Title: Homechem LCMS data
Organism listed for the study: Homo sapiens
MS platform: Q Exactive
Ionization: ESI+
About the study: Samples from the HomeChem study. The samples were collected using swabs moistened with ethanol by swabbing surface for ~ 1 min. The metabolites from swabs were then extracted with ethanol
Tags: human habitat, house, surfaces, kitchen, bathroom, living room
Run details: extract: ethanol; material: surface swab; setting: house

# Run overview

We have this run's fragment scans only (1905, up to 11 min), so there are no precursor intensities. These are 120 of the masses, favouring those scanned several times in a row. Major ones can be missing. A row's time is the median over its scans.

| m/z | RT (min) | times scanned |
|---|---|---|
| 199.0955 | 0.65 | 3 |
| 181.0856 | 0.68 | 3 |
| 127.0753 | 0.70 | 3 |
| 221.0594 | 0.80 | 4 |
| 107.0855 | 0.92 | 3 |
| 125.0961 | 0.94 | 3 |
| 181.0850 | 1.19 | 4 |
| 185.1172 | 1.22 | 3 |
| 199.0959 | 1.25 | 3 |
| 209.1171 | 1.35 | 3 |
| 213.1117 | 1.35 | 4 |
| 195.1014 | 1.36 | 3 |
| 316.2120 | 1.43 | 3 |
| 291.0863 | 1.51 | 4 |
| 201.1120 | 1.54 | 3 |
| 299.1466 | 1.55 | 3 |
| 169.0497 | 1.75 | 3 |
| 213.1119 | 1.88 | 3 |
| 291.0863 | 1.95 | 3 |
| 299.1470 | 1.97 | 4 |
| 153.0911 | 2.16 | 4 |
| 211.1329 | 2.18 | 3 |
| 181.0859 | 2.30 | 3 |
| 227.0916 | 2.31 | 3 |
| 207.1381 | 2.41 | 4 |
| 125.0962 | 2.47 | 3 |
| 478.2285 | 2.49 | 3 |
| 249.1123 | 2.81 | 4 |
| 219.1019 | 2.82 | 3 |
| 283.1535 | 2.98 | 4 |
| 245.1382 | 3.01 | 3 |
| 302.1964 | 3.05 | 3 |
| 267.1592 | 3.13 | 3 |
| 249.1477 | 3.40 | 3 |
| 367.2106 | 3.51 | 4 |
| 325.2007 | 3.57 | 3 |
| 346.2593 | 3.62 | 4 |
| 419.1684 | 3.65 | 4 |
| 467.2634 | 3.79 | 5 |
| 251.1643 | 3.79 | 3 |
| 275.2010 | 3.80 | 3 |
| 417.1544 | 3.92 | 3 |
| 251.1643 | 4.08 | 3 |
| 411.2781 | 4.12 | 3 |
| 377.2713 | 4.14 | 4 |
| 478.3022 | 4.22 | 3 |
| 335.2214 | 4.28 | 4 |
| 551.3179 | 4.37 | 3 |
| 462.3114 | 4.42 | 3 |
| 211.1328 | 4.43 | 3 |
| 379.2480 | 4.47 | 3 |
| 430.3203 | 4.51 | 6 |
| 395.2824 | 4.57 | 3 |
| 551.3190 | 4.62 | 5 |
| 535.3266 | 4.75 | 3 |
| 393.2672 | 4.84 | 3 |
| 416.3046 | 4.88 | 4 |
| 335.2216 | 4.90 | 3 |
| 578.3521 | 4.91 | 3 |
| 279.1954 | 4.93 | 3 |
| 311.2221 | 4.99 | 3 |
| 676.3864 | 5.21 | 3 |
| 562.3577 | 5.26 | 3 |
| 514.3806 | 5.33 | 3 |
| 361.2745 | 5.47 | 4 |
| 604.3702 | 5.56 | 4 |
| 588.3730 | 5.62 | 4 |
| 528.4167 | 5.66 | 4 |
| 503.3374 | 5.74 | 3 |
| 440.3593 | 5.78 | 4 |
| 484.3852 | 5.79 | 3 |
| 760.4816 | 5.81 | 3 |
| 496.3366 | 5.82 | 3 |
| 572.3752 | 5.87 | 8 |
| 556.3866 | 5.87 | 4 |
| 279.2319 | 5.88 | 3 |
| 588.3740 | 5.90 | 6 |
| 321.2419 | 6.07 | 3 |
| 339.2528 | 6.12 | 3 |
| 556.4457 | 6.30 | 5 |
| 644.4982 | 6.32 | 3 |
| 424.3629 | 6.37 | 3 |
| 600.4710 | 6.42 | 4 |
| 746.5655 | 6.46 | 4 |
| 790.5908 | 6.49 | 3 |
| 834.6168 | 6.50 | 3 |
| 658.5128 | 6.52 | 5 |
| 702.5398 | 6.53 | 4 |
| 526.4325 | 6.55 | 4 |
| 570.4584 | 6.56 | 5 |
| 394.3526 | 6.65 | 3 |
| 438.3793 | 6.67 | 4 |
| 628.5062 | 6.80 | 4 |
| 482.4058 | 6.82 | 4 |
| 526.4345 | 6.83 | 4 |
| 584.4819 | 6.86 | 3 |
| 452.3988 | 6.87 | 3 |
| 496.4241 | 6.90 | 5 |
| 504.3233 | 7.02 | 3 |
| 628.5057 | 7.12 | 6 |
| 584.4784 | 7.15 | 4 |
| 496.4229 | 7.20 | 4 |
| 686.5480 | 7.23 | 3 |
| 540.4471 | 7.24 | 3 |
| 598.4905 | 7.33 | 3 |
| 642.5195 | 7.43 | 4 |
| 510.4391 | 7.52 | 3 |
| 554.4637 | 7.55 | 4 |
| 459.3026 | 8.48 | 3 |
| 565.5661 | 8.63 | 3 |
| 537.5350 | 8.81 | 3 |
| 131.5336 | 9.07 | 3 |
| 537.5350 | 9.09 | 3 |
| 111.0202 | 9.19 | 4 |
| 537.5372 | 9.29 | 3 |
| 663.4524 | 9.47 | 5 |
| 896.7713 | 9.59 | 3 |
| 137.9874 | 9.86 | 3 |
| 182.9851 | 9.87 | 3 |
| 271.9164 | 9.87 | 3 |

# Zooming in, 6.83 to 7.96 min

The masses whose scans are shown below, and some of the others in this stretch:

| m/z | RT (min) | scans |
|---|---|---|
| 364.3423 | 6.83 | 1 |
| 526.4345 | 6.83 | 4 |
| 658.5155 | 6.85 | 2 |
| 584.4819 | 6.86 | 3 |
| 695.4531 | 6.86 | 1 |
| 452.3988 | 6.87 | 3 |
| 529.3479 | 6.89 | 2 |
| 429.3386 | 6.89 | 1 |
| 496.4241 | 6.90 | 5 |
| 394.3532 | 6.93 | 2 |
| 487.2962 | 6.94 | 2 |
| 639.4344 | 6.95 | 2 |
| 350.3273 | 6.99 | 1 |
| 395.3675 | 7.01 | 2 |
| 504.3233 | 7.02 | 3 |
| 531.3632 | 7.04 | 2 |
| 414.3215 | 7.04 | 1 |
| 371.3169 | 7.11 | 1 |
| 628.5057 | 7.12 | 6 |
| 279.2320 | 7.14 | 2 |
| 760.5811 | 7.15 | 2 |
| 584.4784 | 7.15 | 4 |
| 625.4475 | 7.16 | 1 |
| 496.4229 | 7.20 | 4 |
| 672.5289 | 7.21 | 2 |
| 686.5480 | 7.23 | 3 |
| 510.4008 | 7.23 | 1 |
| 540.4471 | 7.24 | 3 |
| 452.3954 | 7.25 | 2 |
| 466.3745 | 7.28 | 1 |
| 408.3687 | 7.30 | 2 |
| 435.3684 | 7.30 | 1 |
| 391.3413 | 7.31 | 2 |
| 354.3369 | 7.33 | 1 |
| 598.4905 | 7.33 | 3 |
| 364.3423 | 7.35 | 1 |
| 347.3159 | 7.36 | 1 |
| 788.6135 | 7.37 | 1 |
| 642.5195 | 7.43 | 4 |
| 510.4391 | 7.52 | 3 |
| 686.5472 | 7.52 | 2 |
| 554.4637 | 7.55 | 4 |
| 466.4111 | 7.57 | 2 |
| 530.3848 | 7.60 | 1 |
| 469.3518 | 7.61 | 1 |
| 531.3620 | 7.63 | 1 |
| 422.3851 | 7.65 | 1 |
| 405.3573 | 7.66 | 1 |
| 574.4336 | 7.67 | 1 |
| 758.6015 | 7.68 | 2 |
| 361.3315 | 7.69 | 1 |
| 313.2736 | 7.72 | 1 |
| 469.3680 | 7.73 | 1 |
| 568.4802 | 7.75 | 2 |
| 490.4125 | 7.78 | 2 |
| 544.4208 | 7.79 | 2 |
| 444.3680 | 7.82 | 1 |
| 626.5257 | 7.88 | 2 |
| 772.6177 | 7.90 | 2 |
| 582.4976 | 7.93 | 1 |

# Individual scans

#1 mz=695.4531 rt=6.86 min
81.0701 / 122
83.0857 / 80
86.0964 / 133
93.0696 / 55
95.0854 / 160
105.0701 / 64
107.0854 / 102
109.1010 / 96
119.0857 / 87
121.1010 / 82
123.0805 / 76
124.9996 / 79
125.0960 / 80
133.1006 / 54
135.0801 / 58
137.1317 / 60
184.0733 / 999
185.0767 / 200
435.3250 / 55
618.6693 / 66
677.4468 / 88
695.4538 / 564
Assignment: Low-mass fragments fit 133.1006 C10H13+, 119.0857 C9H11+, 109.1010 C8H13+, 107.0854 C8H11+, 105.0701 C8H9+, 95.0854 C7H11+, 93.0696 C7H9+, 86.0964 C5H12N+, 83.0857 C6H11+, 81.0701 C6H9+.

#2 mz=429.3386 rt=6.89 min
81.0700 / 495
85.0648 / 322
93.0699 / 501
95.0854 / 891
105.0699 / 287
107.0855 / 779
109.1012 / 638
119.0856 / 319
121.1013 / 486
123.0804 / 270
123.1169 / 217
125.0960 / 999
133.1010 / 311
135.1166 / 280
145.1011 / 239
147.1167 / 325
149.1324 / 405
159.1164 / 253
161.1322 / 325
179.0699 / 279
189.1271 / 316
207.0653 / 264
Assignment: Formula only (level 4): ion C28H45O3+; adduct uncertain.
Annotated peaks:
- 81.0700 = C6H9+
- 85.0648 = C5H9O+
- 93.0699 = C7H9+
- 95.0854 = C7H11+
- 105.0699 = C8H9+
- 107.0855 = C8H11+
- 109.1012 = C8H13+
- 119.0856 = C9H11+
- 123.1169 = C9H15+
- 133.1010 = C10H13+
- 135.1166 = C10H15+
- 145.1011 = C11H13+
- 147.1167 = C11H15+
- 149.1324 = C11H17+
- 159.1164 = C12H15+
- 161.1322 = C12H17+
- 179.0699 = C10H11O3+
- 189.1271 = C13H17O+

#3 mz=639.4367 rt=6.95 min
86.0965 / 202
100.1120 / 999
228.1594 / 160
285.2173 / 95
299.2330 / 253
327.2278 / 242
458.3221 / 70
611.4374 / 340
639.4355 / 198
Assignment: Likely formula C33H58N4O8 ([M+H]+, ion C33H59N4O8+). Estimated probability 1.00. Class: Peptidomimetics.
Annotated peaks:
- 86.0965 = C5H12N+
- 100.1120 = C6H14N+
- 228.1594 = C12H22NO3+
- 285.2173 = C15H29N2O3+
- 299.2330 = C16H31N2O3+
- 327.2278 = C17H31N2O4+
- 458.3221 = C23H44N3O6+
- 611.4374 = C32H59N4O7+ (CO lost)
- 639.4355 = C33H59N4O8+ (precursor)

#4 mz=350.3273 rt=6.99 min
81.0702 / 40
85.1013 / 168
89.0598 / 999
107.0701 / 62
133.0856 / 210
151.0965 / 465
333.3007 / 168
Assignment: Likely formula C19H40O4 ([M+NH4]+, ion C19H44NO4+). Estimated probability 0.91. Class: Organooxygen compounds.
Annotated peaks:
- 81.0702 = C6H9+
- 85.1013 = C6H13+
- 107.0701 = C4H11O3+
- 151.0965 = C6H15O4+
- 333.3007 = C19H41O4+ (NH3 lost)
Possible structures for C19H40O4 [M+NH4]+ (probability):
- 2-[2-(2-tridecoxyethoxy)ethoxy]ethanol, CCCCCCCCCCCCCOCCOCCOCCO, p=50%
- 2-[2-(2-tridecan-2-yloxyethoxy)ethoxy]ethanol, CCCCCCCCCCCC(C)OCCOCCOCCO, p=9%
- something else, p=41%

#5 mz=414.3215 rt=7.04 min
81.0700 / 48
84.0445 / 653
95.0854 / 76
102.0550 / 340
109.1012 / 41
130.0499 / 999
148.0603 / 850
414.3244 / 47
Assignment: Glu-C18:0, C23H43NO5, [M+H]+, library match (level 2). SMILES CCCCCCCCCCCCCCCCCC(=O)NC(CCC(=O)O)C(=O)O Branching and double-bond position are not determined by this spectrum.
Annotated peaks:
- 81.0700 = C6H9+
- 84.0445 = C4H6NO+
- 95.0854 = C7H11+
- 102.0550 = C4H8NO2+
- 109.1012 = C8H13+
- 130.0499 = C5H8NO3+
- 148.0603 = C5H10NO4+
- 414.3244 = C23H44NO5+ (precursor)

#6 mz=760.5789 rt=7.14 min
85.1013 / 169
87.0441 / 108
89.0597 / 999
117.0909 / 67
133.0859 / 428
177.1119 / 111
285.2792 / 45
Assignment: Likely formula C38H78O13 ([M+NH4]+, ion C38H82NO13+). Estimated probability 0.97. Class: Organooxygen compounds.
Annotated peaks:
- 85.1013 = C6H13+
- 87.0441 = C4H7O2+
- 89.0597 = C4H9O2+
- 117.0909 = C6H13O2+
- 133.0859 = C6H13O3+
- 177.1119 = C8H17O4+
- 285.2792 = C18H37O2+

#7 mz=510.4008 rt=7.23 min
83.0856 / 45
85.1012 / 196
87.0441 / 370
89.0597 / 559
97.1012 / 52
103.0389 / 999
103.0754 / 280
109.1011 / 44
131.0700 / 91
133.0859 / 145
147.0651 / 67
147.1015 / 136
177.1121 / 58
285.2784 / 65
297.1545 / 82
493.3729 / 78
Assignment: Likely formula C26H52O8 ([M+NH4]+, ion C26H56NO8+). Estimated probability 0.95.
Annotated peaks:
- 83.0856 = C6H11+
- 85.1012 = C6H13+
- 87.0441 = C4H7O2+
- 89.0597 = C4H9O2+
- 97.1012 = C7H13+
- 103.0389 = C4H7O3+
- 103.0754 = C5H11O2+
- 109.1011 = C8H13+
- 131.0700 = C6H11O3+
- 133.0859 = C6H13O3+
- 147.0651 = C6H11O4+
- 147.1015 = C7H15O3+
- 177.1121 = C8H17O4+
- 285.2784 = C18H37O2+
- 297.1545 = C12H25O8+
- 493.3729 = C26H53O8+ (NH3 lost)
Possible structures for C26H52O8 [M+NH4]+ (probability):
- CCCCCCCCCCCCCCOCCOCCOCCOCCOCCOCC(=O)O, p=13%
- something else, p=87%

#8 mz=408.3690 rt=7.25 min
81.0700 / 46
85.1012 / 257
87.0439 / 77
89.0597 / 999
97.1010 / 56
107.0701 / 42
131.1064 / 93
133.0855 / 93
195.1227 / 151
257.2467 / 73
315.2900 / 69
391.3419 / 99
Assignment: Likely formula C22H46O5 ([M+NH4]+, ion C22H50NO5+). Estimated probability 0.99. Class: Organooxygen compounds.
Annotated peaks:
- 81.0700 = C6H9+
- 85.1012 = C6H13+
- 87.0439 = C4H7O2+
- 97.1010 = C7H13+
- 107.0701 = C4H11O3+
- 131.1064 = C7H15O2+
- 195.1227 = C8H19O5+
- 315.2900 = C19H39O3+
- 391.3419 = C22H47O5+ (NH3 lost)
Possible structures for C22H46O5 [M+NH4]+ (probability):
- CCCCCCCCCCCCOCCOCCOCC(C)OCC(C)O (in silico), p=5%
- 2-[2-[2-(2-tetradecoxyethoxy)ethoxy]ethoxy]ethanol, CCCCCCCCCCCCCCOCCOCCOCCOCCO, p=5%
- something else, p=90%

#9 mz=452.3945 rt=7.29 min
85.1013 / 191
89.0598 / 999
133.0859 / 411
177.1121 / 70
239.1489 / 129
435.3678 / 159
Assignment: Likely CCCCCCCCCCCCCCOCCOCCOCCOCCOCCO or a close isomer (C24H50O6, [M+NH4]+). Estimated probability 0.73. Class: Organooxygen compounds.
Annotated peaks:
- 85.1013 = C6H13+
- 239.1489 = C10H23O6+
- 435.3678 = C24H51O6+ (NH3 lost)

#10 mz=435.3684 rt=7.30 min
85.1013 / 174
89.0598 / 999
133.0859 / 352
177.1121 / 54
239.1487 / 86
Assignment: Comes out with scan 9, and the two masses fit one molecule, C24H50O6, as [M+NH4]+ there and [M+H]+ here. So this ion is probably C24H51O6+.
Annotated peaks:
- 85.1013 = C6H13+
- 239.1487 = C10H23O6+

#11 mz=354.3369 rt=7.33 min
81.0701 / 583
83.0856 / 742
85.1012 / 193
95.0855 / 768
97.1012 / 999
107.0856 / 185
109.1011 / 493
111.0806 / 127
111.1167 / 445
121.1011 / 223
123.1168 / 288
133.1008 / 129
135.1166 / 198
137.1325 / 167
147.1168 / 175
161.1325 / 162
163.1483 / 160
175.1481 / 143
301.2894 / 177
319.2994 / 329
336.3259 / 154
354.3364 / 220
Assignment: Composition C22H44NO2+; not identified further. Estimated probability 0.96.
Annotated peaks:
- 81.0701 = C6H9+
- 83.0856 = C6H11+
- 85.1012 = C6H13+
- 95.0855 = C7H11+
- 97.1012 = C7H13+
- 107.0856 = C8H11+
- 109.1011 = C8H13+
- 111.0806 = C7H11O+
- 111.1167 = C8H15+
- 123.1168 = C9H15+
- 133.1008 = C10H13+
- 135.1166 = C10H15+
- 137.1325 = C10H17+
- 147.1168 = C11H15+
- 161.1325 = C12H17+
- 163.1483 = C12H19+
- 175.1481 = C13H19+
- 301.2894 = C22H37+ (2 H2O + NH3 lost)
- 319.2994 = C22H39O+ (H2O + NH3 lost)
- 336.3259 = C22H42NO+ (H2O lost)
- 354.3364 = C22H44NO2+ (precursor)

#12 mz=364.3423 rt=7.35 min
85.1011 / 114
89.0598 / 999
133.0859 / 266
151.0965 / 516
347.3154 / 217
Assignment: [M+NH4]+ of C20H42O4; a weak lead is 2-[2-(2-tetradecoxyethoxy)ethoxy]ethanol, CCCCCCCCCCCCCCOCCOCCOCCO or something close to it. Estimated probability 0.61. Class: Organooxygen compounds.
Annotated peaks:
- 85.1011 = C6H13+
- 151.0965 = C6H15O4+
- 347.3154 = C20H43O4+ (NH3 lost)

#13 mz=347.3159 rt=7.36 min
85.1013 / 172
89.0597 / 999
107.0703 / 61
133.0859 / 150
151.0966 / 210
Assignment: Elutes with scan 12, and the two masses fit one molecule, C20H42O4, as [M+NH4]+ there and [M+H]+ here. The ion is then C20H43O4+.
Annotated peaks:
- 85.1013 = C6H13+
- 107.0703 = C4H11O3+
- 151.0966 = C6H15O4+

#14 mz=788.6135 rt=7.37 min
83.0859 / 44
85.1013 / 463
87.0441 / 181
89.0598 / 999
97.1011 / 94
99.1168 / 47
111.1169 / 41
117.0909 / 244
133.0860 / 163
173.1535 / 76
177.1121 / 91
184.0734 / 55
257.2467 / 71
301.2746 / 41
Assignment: Likely formula C40H82O13 ([M+NH4]+, ion C40H86NO13+). Estimated probability 0.94. Class: Organooxygen compounds.
Annotated peaks:
- 83.0859 = C6H11+
- 85.1013 = C6H13+
- 87.0441 = C4H7O2+
- 89.0598 = C4H9O2+
- 97.1011 = C7H13+
- 99.1168 = C7H15+
- 111.1169 = C8H15+
- 117.0909 = C6H13O2+
- 133.0860 = C6H13O3+
- 173.1535 = C10H21O2+
- 177.1121 = C8H17O4+
- 257.2467 = C16H33O2+
- 301.2746 = C18H37O3+

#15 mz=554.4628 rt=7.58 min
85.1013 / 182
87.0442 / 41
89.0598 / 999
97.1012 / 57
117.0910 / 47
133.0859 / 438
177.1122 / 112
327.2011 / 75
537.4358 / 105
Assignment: Likely formula C29H60O8 ([M+NH4]+, ion C29H64NO8+). Estimated probability 1.00. Class: Organooxygen compounds.
Annotated peaks:
- 85.1013 = C6H13+
- 87.0442 = C4H7O2+
- 97.1012 = C7H13+
- 117.0910 = C6H13O2+
- 327.2011 = C14H31O8+
- 537.4358 = C29H61O8+ (NH3 lost)
Possible structures for C29H60O8 [M+NH4]+ (probability):
- CCCCCCCCCCCCCCCOCCOCCOCCOCCOCCOCCOCCO, p=48%
- something else, p=52%

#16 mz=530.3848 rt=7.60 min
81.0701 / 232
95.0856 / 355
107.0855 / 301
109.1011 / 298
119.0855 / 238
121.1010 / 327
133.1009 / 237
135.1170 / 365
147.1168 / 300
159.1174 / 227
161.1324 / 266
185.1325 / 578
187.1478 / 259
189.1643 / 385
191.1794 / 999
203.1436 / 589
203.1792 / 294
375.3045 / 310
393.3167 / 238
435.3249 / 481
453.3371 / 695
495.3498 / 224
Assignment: Likely formula C32H48O5 ([M+NH4]+, ion C32H52NO5+). Estimated probability 0.98.
Annotated peaks:
- 81.0701 = C6H9+
- 95.0856 = C7H11+
- 107.0855 = C8H11+
- 109.1011 = C8H13+
- 119.0855 = C9H11+
- 133.1009 = C10H13+
- 135.1170 = C10H15+
- 147.1168 = C11H15+
- 159.1174 = C12H15+
- 161.1324 = C12H17+
- 185.1325 = C14H17+
- 187.1478 = C14H19+
- 189.1643 = C14H21+
- 191.1794 = C14H23+
- 203.1436 = C14H19O+
- 203.1792 = C15H23+
- 393.3167 = C28H41O+
- 435.3249 = C30H43O2+
- 453.3371 = C30H45O3+ (C2H7NO2 lost)

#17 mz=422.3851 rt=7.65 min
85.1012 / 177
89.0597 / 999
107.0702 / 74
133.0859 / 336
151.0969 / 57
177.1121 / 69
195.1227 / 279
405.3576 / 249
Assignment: [M+NH4]+ of C23H48O5; a weak lead is 2-[2-[2-(2-pentadecoxyethoxy)ethoxy]ethoxy]ethanol, CCCCCCCCCCCCCCCOCCOCCOCCOCCO or something close to it. Estimated probability 0.52. Class: Organooxygen compounds.
Annotated peaks:
- 85.1012 = C6H13+
- 107.0702 = C4H11O3+
- 151.0969 = C6H15O4+
- 195.1227 = C8H19O5+
- 405.3576 = C23H49O5+ (NH3 lost)

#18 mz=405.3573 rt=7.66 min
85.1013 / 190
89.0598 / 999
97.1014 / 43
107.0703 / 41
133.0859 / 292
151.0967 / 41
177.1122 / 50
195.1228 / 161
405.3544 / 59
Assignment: Appears at about the same time as scan 17, and together they fit one molecule, C23H48O5, as [M+NH4]+ there and [M+H]+ here. So this ion is probably C23H49O5+.
Annotated peaks:
- 85.1013 = C6H13+
- 97.1014 = C7H13+
- 107.0703 = C4H11O3+
- 151.0967 = C6H15O4+
- 195.1228 = C8H19O5+
- 405.3544 = C23H49O5+ (precursor)

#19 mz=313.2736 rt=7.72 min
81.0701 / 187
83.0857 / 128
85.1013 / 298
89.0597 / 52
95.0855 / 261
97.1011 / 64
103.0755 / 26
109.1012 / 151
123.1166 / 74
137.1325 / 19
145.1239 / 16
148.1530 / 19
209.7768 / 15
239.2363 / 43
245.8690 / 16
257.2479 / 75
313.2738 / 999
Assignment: Composition C19H37O3+; not identified further. Estimated probability 1.00. Class: Glycerolipids.
Annotated peaks:
- 81.0701 = C6H9+
- 83.0857 = C6H11+
- 85.1013 = C6H13+
- 95.0855 = C7H11+
- 97.1011 = C7H13+
- 103.0755 = C5H11O2+
- 109.1012 = C8H13+
- 123.1166 = C9H15+
- 137.1325 = C10H17+
- 239.2363 = C16H31O+ (C3H6O2 lost)
- 257.2479 = C16H33O2+ (C3H4O lost)
- 313.2738 = C19H37O3+ (precursor)

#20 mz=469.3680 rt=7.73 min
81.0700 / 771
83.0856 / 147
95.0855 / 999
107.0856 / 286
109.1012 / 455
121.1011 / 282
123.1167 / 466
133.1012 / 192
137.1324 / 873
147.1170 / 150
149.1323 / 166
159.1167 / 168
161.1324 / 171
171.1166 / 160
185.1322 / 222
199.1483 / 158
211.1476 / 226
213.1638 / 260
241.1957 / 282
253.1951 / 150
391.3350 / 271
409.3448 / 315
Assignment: Composition C31H49O3+; not identified further. Estimated probability 1.00.
Annotated peaks:
- 81.0700 = C6H9+
- 83.0856 = C6H11+
- 95.0855 = C7H11+
- 107.0856 = C8H11+
- 109.1012 = C8H13+
- 123.1167 = C9H15+
- 133.1012 = C10H13+
- 137.1324 = C10H17+
- 147.1170 = C11H15+
- 149.1323 = C11H17+
- 159.1167 = C12H15+
- 161.1324 = C12H17+
- 171.1166 = C13H15+
- 185.1322 = C14H17+
- 199.1483 = C15H19+
- 211.1476 = C16H19+
- 213.1638 = C16H21+
- 241.1957 = C18H25+
- 253.1951 = C19H25+
- 391.3350 = C29H43+ (C2H6O3 lost)
- 409.3448 = C29H45O+ (C2H4O2 lost)

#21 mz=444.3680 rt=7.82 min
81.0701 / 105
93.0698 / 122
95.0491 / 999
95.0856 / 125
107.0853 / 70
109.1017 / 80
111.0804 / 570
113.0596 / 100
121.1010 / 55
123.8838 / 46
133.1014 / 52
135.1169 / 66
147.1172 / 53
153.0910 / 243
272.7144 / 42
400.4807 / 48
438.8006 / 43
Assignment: Precursor ion composition C25H50NO5+; no structure assigned.
Annotated peaks:
- 81.0701 = C6H9+
- 93.0698 = C7H9+
- 95.0491 = C6H7O+
- 95.0856 = C7H11+
- 107.0853 = C8H11+
- 109.1017 = C8H13+
- 111.0804 = C7H11O+
- 113.0596 = C6H9O2+
- 133.1014 = C10H13+
- 135.1169 = C10H15+
- 147.1172 = C11H15+
- 153.0910 = C9H13O2+

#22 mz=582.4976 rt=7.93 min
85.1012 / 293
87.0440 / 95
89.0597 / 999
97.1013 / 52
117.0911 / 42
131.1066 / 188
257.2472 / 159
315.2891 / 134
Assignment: Likely formula C31H64O8 ([M+NH4]+, ion C31H68NO8+). Estimated probability 0.95. Class: Organooxygen compounds.
Annotated peaks:
- 85.1012 = C6H13+
- 87.0440 = C4H7O2+
- 97.1013 = C7H13+
- 117.0911 = C6H13O2+
- 131.1066 = C7H15O2+
- 257.2472 = C16H33O2+
- 315.2891 = C19H39O3+

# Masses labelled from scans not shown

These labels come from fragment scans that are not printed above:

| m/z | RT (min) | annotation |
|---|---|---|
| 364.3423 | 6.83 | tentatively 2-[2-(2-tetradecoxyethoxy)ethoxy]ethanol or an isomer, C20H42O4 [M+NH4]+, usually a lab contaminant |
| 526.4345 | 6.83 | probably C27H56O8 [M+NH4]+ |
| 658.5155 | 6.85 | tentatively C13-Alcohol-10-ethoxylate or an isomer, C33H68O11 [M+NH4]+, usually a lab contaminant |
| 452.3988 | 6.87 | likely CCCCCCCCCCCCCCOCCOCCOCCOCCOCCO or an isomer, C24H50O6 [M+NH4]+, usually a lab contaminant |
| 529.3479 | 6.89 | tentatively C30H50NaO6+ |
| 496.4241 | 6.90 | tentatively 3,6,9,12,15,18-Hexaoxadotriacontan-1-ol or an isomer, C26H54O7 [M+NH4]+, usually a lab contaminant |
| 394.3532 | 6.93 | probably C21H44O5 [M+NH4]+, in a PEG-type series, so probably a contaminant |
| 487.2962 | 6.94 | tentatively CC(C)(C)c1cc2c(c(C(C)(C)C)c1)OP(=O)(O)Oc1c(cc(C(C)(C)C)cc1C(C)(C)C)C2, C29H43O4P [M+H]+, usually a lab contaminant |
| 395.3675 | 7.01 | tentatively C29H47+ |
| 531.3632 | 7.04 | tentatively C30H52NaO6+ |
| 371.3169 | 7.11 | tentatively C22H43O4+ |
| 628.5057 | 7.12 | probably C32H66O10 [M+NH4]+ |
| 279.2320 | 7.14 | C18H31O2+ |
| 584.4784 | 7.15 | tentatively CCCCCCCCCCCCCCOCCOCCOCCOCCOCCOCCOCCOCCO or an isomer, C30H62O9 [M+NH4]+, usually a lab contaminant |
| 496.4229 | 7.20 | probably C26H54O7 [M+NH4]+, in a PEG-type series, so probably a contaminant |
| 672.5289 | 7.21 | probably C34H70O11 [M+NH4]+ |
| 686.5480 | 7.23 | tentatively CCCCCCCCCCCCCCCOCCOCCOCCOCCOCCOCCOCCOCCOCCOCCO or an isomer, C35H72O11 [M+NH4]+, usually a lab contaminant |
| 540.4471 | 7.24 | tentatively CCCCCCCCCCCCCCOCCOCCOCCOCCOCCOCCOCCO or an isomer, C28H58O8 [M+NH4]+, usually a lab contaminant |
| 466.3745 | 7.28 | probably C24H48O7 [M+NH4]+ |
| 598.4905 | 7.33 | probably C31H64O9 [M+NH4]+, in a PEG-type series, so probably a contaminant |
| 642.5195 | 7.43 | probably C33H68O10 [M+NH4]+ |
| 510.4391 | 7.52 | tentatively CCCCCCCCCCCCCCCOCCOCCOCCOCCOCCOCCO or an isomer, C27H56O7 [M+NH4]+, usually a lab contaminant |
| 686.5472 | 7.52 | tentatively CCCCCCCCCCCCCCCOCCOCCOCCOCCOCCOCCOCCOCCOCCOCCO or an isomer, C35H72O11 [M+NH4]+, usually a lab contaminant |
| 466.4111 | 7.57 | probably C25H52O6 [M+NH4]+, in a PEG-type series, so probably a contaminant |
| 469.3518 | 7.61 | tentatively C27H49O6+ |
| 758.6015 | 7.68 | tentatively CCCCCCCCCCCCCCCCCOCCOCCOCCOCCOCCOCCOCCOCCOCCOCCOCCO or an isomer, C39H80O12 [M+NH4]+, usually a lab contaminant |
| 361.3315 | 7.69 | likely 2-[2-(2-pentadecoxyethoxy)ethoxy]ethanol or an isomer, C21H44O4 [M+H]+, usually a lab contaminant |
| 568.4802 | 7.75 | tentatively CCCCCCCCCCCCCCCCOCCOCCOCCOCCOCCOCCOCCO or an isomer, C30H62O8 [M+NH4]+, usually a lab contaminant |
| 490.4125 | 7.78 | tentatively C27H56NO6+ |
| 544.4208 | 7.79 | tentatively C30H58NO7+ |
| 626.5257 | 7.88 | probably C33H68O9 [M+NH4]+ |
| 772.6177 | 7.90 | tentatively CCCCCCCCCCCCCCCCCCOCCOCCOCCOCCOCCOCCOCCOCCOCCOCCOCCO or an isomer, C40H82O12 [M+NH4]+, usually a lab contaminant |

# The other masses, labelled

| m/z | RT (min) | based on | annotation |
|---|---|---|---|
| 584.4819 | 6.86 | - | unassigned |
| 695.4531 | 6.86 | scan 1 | unassigned |
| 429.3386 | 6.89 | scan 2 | C28H45O3+ |
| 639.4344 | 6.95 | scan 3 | probably C33H58N4O8 [M+H]+ |
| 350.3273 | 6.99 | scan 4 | probably C19H40O4 [M+NH4]+, in a PEG-type series, so probably a contaminant |
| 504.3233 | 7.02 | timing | probably [M+NH4]+ of the molecule that gives 487.2962 (C29H43O4P), usually a lab contaminant |
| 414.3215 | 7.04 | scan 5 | putatively Glu-C18:0 or an isomer, C23H43NO5 [M+H]+ |
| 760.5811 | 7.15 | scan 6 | probably C38H78O13 [M+NH4]+ |
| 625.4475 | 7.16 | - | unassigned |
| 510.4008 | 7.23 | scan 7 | probably C26H52O8 [M+NH4]+ |
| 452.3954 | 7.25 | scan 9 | likely CCCCCCCCCCCCCCOCCOCCOCCOCCOCCO or an isomer, C24H50O6 [M+NH4]+, usually a lab contaminant |
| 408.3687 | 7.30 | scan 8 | probably C22H46O5 [M+NH4]+, in a PEG-type series, so probably a contaminant |
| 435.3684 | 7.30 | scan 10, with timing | probably [M+H]+ of the molecule that gives 452.3954 (likely CCCCCCCCCCCCCCOCCOCCOCCOCCOCCO or an isomer), usually a lab contaminant |
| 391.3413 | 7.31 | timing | probably [M+H]+ of the molecule that gives 408.3687 (C22H46O5), in a PEG-type series, so probably a contaminant |
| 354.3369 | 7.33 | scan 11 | C22H44NO2+ |
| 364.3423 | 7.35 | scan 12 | tentatively 2-[2-(2-tetradecoxyethoxy)ethoxy]ethanol or an isomer, C20H42O4 [M+NH4]+, usually a lab contaminant |
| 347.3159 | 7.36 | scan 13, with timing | probably [M+H]+ of the molecule that gives 364.3423 (tentatively 2-[2-(2-tetradecoxyethoxy)ethoxy]ethanol or an isomer), usually a lab contaminant |
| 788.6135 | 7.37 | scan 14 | probably C40H82O13 [M+NH4]+ |
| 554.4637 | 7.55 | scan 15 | probably C29H60O8 [M+NH4]+, in a PEG-type series, so probably a contaminant |
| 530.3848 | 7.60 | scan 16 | probably C32H48O5 [M+NH4]+ |
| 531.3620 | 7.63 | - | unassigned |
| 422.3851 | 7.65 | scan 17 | tentatively 2-[2-[2-(2-pentadecoxyethoxy)ethoxy]ethoxy]ethanol or an isomer, C23H48O5 [M+NH4]+, usually a lab contaminant |
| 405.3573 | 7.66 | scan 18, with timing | probably [M+H]+ of the molecule that gives 422.3851 (C23H48O5), usually a lab contaminant |
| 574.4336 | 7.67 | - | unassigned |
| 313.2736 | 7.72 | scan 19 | C19H37O3+ |
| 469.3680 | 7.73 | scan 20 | C31H49O3+ |
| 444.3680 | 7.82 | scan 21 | C25H50NO5+ |
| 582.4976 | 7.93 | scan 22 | probably C31H64O8 [M+NH4]+ |

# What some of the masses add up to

- At 6.94 min, 2 masses probably come from one molecule, tentatively CC(C)(C)c1cc2c(c(C(C)(C)C)c1)OP(=O)(O)Oc1c(cc(C(C)(C)C)cc1C(C)(C)C)C2 (C29H43O4P), usually a lab contaminant: 487.2962 [M+H]+ and 504.3233 [M+NH4]+.
- At 7.25 min, 2 masses probably come from one molecule, likely CCCCCCCCCCCCCCOCCOCCOCCOCCOCCO or an isomer (C24H50O6), usually a lab contaminant: 452.3954 [M+NH4]+ and 435.3684 [M+H]+.
- At 7.30 min, 2 masses probably come from one molecule, C22H46O5, in a PEG-type series, so probably a contaminant: 408.3687 [M+NH4]+ and 391.3413 [M+H]+.
- At 7.35 min, 2 masses probably come from one molecule, tentatively 2-[2-(2-tetradecoxyethoxy)ethoxy]ethanol or an isomer (C20H42O4), usually a lab contaminant: 364.3423 [M+NH4]+ and 347.3159 [M+H]+.
- At 7.65 min, 2 masses probably come from one molecule, tentatively 2-[2-[2-(2-pentadecoxyethoxy)ethoxy]ethoxy]ethanol or an isomer (C23H48O5), usually a lab contaminant: 422.3851 [M+NH4]+ and 405.3573 [M+H]+.